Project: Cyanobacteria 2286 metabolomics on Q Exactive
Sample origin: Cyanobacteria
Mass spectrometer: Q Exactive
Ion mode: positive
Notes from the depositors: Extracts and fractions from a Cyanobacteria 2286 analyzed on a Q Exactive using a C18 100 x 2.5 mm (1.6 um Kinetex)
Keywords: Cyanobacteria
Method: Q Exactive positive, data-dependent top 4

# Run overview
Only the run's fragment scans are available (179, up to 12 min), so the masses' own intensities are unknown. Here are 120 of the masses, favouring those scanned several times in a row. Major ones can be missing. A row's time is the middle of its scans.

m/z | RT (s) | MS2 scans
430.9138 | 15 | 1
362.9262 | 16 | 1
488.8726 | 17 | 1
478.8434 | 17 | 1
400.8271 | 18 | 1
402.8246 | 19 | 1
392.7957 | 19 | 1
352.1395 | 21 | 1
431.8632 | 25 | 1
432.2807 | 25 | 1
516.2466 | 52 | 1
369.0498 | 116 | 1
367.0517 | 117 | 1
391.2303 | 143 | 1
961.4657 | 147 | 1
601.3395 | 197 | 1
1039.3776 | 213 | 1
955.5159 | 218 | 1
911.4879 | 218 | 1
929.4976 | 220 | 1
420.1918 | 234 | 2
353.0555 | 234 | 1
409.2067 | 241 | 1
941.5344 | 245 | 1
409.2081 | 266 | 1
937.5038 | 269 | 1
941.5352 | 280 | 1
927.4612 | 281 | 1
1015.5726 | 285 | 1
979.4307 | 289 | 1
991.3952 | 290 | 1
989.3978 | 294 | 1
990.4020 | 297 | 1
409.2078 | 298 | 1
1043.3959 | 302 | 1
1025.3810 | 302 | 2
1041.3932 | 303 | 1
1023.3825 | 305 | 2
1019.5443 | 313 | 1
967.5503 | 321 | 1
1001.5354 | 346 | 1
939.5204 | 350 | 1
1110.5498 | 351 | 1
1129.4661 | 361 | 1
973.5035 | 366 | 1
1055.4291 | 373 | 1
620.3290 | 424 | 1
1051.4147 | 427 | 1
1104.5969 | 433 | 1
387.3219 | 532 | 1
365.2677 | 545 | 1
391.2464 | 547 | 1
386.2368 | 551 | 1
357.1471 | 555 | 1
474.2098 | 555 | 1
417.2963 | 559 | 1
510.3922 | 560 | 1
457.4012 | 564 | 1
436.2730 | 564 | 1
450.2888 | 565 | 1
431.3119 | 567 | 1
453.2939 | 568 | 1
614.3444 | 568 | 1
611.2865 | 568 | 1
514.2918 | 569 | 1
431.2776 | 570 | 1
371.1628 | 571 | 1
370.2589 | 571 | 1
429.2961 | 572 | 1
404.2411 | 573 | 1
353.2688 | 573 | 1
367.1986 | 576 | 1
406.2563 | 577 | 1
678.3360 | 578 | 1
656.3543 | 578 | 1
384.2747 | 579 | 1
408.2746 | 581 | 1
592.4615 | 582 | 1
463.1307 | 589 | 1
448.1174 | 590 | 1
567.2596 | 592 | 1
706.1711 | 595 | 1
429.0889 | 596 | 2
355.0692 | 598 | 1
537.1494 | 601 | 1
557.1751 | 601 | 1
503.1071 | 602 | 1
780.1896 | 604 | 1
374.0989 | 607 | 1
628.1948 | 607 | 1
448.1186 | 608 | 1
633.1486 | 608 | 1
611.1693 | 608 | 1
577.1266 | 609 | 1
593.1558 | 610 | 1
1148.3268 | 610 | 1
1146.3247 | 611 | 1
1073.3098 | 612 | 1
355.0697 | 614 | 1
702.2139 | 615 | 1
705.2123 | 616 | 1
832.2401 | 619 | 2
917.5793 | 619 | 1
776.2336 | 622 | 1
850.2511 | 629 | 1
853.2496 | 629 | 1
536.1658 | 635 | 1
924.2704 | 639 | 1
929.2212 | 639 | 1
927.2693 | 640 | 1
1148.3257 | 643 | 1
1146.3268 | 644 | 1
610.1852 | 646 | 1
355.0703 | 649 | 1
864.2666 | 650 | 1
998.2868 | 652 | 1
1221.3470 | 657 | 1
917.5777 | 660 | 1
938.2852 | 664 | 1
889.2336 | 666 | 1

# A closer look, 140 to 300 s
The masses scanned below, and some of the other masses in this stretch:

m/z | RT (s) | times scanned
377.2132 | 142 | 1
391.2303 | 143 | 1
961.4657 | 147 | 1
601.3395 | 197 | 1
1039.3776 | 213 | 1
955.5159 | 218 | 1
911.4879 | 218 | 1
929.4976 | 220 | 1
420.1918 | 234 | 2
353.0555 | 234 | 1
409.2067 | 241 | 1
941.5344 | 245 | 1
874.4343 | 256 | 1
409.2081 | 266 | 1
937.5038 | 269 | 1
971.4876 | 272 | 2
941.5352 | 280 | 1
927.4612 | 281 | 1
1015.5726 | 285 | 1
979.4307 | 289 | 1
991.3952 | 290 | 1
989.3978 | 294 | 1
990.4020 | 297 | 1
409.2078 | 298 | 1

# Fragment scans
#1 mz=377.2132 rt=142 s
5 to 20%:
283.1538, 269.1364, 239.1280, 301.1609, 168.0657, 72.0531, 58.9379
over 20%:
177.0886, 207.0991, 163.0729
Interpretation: C14H28N6O6, [M+H]+, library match (level 2). SMILES COCN(COC)c1nc(N(CO)COC)nc(N(COC)COC)n1.
Peak formulas, by exact mass:
163.0729 C6H7N6+
177.0886 C7H9N6+
283.1538 C13H21N3O4+•
301.1609 C11H21N6O4+ (C3H8O2 lost)

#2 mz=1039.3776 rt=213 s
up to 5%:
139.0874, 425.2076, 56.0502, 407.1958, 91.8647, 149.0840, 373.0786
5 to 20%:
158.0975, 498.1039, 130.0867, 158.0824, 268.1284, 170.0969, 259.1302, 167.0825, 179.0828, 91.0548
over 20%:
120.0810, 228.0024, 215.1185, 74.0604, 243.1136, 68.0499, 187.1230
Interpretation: Fragments with one fitting formula: 170.0969 C12H12N+, 158.0975 C11H12N+, 158.0824 C7H12NO3+, 120.0810 C8H10N+, 91.0548 C7H7+, 74.0604 C3H8NO+, 68.0499 C4H6N+. Commonly read as 120.0810 (phenylalanine immonium), though other structures fit.

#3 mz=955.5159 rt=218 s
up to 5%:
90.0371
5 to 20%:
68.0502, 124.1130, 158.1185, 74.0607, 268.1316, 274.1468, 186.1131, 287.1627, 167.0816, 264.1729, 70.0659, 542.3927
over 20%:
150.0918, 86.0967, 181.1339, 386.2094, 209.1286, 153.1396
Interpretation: Fragments with one fitting formula: 158.1185 C8H16NO2+, 153.1396 C9H17N2+, 124.1130 C8H14N+, 86.0967 C5H12N+, 74.0607 C3H8NO+, 70.0659 C4H8N+, 68.0502 C4H6N+. Commonly read as 86.0967 (leucine or isoleucine immonium), though other structures fit.

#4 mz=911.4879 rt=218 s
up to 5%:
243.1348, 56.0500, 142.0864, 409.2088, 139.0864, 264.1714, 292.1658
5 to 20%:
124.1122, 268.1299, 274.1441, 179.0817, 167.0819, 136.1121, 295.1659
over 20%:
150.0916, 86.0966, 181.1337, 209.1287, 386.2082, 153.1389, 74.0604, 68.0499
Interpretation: Fragments with one fitting formula: 153.1389 C9H17N2+, 136.1121 C9H14N+, 124.1122 C8H14N+, 86.0966 C5H12N+, 74.0604 C3H8NO+, 68.0499 C4H6N+. Commonly read as 86.0966 (leucine or isoleucine immonium), though other structures fit.

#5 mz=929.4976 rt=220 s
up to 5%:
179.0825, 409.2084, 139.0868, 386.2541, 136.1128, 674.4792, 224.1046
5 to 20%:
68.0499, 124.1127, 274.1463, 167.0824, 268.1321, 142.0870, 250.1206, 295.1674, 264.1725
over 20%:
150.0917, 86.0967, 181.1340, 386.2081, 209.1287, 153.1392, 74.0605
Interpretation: Fragments with one fitting formula: 153.1392 C9H17N2+, 142.0870 C7H12NO2+, 124.1127 C8H14N+, 86.0967 C5H12N+, 74.0605 C3H8NO+, 68.0499 C4H6N+. Commonly read as 86.0967 (leucine or isoleucine immonium), though other structures fit.

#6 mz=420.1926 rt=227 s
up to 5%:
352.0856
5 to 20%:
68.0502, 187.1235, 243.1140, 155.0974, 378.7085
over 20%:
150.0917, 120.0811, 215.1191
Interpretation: C24H26N3O4+; most likely C24H25N3O4 as [M+H]+. No structure assigned. Confidence 0.70.
Peak formulas, by exact mass:
68.0502 C4H6N+
120.0811 C8H10N+
150.0917 C9H12NO+
187.1235 C12H15N2+
215.1191 C13H15N2O+
243.1140 C14H15N2O2+ (C10H11NO2 lost)
Structure candidates for C24H25N3O4 [M+H]+, most likely first:
CN1C(=O)C(Cc2ccccc2)NC(=O)C2CC=CN2C(=O)C1Cc1ccc(O)cc1 (in silico) 0.16
not listed 0.84

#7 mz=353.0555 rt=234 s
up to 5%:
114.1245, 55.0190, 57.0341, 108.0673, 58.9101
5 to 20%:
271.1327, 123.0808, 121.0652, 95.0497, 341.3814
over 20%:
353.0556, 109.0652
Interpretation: Fragments with one fitting formula: 95.0497 C6H7O+, 57.0341 C3H5O+.

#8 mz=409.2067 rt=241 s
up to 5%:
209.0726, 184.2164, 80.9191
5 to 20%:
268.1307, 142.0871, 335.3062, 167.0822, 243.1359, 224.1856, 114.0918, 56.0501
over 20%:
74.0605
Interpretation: Fragments with one fitting formula: 142.0871 C7H12NO2+, 114.0918 C6H12NO+, 74.0605 C3H8NO+, 56.0501 C3H6N+.

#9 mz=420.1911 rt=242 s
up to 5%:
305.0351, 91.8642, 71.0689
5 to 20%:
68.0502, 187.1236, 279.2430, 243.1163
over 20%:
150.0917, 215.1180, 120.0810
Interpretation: C24H26N3O4+; most likely C24H25N3O4 as [M+H]+. No structure assigned. Confidence 0.70.
Peak formulas, by exact mass:
68.0502 C4H6N+
120.0810 C8H10N+
150.0917 C9H12NO+
187.1236 C12H15N2+
215.1180 C13H15N2O+
243.1163 C19H15+ (C5H11N3O4 lost)
Structure candidates for C24H25N3O4 [M+H]+, most likely first:
CN1C(=O)C(Cc2ccccc2)NC(=O)C2CC=CN2C(=O)C1Cc1ccc(O)cc1 (in silico) 0.16
not listed 0.84

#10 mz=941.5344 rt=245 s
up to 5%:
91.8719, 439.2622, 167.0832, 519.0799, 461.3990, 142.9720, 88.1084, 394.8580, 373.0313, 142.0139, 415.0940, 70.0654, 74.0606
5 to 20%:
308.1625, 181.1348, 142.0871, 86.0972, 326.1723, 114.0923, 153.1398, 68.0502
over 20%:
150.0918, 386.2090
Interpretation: Best ion formula, uncertain: C47H73N8O12+. Confidence 0.73. Likely class: Peptidomimetics.
Peak formulas, by exact mass:
68.0502 C4H6N+
86.0972 C5H12N+
114.0923 C6H12NO+
142.0139 C5H4NO4+
142.0871 C7H12NO2+
150.0918 C9H12NO+
153.1398 C9H17N2+
181.1348 C10H17N2O+

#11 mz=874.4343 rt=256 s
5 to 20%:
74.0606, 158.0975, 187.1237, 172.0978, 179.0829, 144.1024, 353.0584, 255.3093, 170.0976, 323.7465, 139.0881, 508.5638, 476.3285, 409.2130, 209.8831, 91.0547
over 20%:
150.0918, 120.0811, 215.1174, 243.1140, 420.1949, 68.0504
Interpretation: Fragments with one fitting formula: 172.0978 C8H14NO3+, 170.0976 C12H12N+, 158.0975 C11H12N+, 144.1024 C7H14NO2+, 120.0811 C8H10N+, 91.0547 C7H7+, 74.0606 C3H8NO+, 68.0504 C4H6N+. Commonly read as 120.0811 (phenylalanine immonium), though other structures fit.

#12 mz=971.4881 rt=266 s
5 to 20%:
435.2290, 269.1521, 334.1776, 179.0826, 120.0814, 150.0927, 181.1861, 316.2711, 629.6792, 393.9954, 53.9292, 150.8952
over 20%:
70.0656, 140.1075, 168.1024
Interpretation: Best ion formula, uncertain: C50H67N8O12+. Confidence 0.73.
Peak formulas, by exact mass:
70.0656 C4H8N+
120.0814 C8H10N+
140.1075 C8H14NO+
168.1024 C9H14NO2+
179.0826 C9H11N2O2+
269.1521 C14H17N6+
316.2711 C15H34N5O2+

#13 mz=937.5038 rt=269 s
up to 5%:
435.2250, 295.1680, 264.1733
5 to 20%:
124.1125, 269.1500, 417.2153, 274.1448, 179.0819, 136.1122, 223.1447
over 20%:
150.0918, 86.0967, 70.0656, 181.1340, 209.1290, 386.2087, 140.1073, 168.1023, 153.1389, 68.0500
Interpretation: Fragments with one fitting formula: 153.1389 C9H17N2+, 136.1122 C9H14N+, 124.1125 C8H14N+, 86.0967 C5H12N+, 70.0656 C4H8N+, 68.0500 C4H6N+. Commonly read as 86.0967 (leucine or isoleucine immonium), 70.0656 (proline immonium), though other structures fit.

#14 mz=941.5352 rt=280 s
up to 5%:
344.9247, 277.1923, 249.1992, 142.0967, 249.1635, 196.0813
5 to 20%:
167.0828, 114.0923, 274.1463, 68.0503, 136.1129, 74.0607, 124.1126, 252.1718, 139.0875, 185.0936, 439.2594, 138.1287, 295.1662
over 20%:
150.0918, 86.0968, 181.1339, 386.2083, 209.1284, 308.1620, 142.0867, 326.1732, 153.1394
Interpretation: Best ion formula, uncertain: C47H73N8O12+. Confidence 0.70. Likely class: Peptidomimetics.
Peak formulas, by exact mass:
68.0503 C4H6N+
74.0607 C3H8NO+
86.0968 C5H12N+
114.0923 C6H12NO+
124.1126 C8H14N+
136.1129 C9H14N+
138.1287 C9H16N+
139.0875 C7H11N2O+
142.0867 C7H12NO2+
150.0918 C9H12NO+
153.1394 C9H17N2+
167.0828 C8H11N2O2+
181.1339 C10H17N2O+
185.0936 C8H13N2O3+
196.0813 C6H14NO6+
209.1284 C11H17N2O2+
249.1635 C19H21+
252.1718 C13H22N3O2+
277.1923 C16H25N2O2+

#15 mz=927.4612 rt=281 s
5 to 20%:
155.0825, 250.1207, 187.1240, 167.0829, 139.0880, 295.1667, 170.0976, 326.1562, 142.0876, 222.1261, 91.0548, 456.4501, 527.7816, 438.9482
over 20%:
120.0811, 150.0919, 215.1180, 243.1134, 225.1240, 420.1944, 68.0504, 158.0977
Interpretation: Fragments with one fitting formula: 170.0976 C12H12N+, 158.0977 C11H12N+, 150.0919 C9H12NO+, 120.0811 C8H10N+, 91.0548 C7H7+, 68.0504 C4H6N+. Commonly read as 120.0811 (phenylalanine immonium), though other structures fit.

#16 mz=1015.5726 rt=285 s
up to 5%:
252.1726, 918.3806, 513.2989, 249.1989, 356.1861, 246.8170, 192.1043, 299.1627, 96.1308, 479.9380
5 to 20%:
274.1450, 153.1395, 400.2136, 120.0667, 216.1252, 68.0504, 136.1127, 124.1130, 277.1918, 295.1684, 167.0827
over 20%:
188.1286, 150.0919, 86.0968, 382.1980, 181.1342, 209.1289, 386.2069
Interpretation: Fragments with one fitting formula: 153.1395 C9H17N2+, 150.0919 C9H12NO+, 136.1127 C9H14N+, 124.1130 C8H14N+, 120.0667 C4H10NO3+, 86.0968 C5H12N+, 68.0504 C4H6N+. Commonly read as 86.0968 (leucine or isoleucine immonium), though other structures fit.

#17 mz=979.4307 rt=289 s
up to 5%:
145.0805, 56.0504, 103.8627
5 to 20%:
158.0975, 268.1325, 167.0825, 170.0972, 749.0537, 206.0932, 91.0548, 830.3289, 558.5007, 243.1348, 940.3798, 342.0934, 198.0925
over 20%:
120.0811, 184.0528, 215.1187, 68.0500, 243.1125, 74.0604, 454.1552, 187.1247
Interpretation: Fragments with one fitting formula: 170.0972 C12H12N+, 158.0975 C11H12N+, 120.0811 C8H10N+, 91.0548 C7H7+, 74.0604 C3H8NO+, 68.0500 C4H6N+. Commonly read as 120.0811 (phenylalanine immonium), though other structures fit.

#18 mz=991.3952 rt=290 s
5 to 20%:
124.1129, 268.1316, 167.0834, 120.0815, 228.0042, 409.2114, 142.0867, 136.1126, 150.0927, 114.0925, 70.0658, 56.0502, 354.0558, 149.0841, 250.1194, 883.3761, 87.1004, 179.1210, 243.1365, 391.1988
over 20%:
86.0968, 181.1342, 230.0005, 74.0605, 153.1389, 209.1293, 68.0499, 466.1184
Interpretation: Fragments with one fitting formula: 153.1389 C9H17N2+, 136.1126 C9H14N+, 124.1129 C8H14N+, 120.0815 C8H10N+, 114.0925 C6H12NO+, 86.0968 C5H12N+, 74.0605 C3H8NO+, 70.0658 C4H8N+, 68.0499 C4H6N+, 56.0502 C3H6N+. Commonly read as 86.0968 (leucine or isoleucine immonium), though other structures fit.

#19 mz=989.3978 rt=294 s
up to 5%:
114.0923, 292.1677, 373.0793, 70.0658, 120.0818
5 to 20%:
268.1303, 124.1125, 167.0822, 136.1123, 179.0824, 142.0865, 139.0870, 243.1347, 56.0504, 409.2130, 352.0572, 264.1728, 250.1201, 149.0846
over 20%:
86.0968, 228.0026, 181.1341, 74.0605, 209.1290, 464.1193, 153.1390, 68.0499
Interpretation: Fragments with one fitting formula: 153.1390 C9H17N2+, 136.1123 C9H14N+, 124.1125 C8H14N+, 86.0968 C5H12N+, 74.0605 C3H8NO+, 68.0499 C4H6N+, 56.0504 C3H6N+. Commonly read as 86.0968 (leucine or isoleucine immonium), though other structures fit.

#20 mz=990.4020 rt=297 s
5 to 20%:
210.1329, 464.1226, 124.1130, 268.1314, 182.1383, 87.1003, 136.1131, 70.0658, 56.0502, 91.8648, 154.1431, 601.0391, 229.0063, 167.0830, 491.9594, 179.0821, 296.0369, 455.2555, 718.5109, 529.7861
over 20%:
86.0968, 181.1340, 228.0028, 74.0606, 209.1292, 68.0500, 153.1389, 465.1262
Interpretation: Fragments with one fitting formula: 153.1389 C9H17N2+, 136.1131 C9H14N+, 124.1130 C8H14N+, 86.0968 C5H12N+, 74.0606 C3H8NO+, 70.0658 C4H8N+, 68.0500 C4H6N+, 56.0502 C3H6N+. Commonly read as 86.0968 (leucine or isoleucine immonium), though other structures fit.

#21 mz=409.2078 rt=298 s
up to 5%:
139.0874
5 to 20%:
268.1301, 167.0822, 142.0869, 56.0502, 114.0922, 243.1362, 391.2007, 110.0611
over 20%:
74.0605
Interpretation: Ranked ion formulas (unconfirmed): C19H29N4O6+, score 0.21. Fragments with one fitting formula: 142.0869 C7H12NO2+, 114.0922 C6H12NO+, 110.0611 C6H8NO+, 74.0605 C3H8NO+, 56.0502 C3H6N+.

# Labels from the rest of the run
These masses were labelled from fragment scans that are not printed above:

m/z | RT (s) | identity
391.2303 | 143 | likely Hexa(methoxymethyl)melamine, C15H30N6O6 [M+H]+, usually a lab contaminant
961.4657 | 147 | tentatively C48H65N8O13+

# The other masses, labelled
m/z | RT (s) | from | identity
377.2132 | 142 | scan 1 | putatively COCN(CO)c1nc(N(COC)COC)nc(N(COC)COC)n1, C14H28N6O6 [M+H]+, usually a lab contaminant
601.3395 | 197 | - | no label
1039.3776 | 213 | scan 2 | no label
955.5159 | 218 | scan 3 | no label
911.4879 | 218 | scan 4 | no label
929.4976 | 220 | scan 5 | no label
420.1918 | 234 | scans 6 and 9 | probably C24H25N3O4 [M+H]+
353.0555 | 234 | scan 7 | no label
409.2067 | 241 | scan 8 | no label
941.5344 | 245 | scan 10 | tentatively C47H73N8O12+
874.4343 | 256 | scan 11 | no label
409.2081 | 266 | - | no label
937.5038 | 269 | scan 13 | no label
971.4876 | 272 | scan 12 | tentatively C50H67N8O12+
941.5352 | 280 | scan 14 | tentatively C47H73N8O12+
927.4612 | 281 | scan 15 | no label
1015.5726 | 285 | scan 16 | no label
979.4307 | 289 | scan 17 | no label
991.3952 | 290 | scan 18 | no label
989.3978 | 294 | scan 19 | no label
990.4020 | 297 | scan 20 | no label
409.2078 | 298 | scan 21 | no label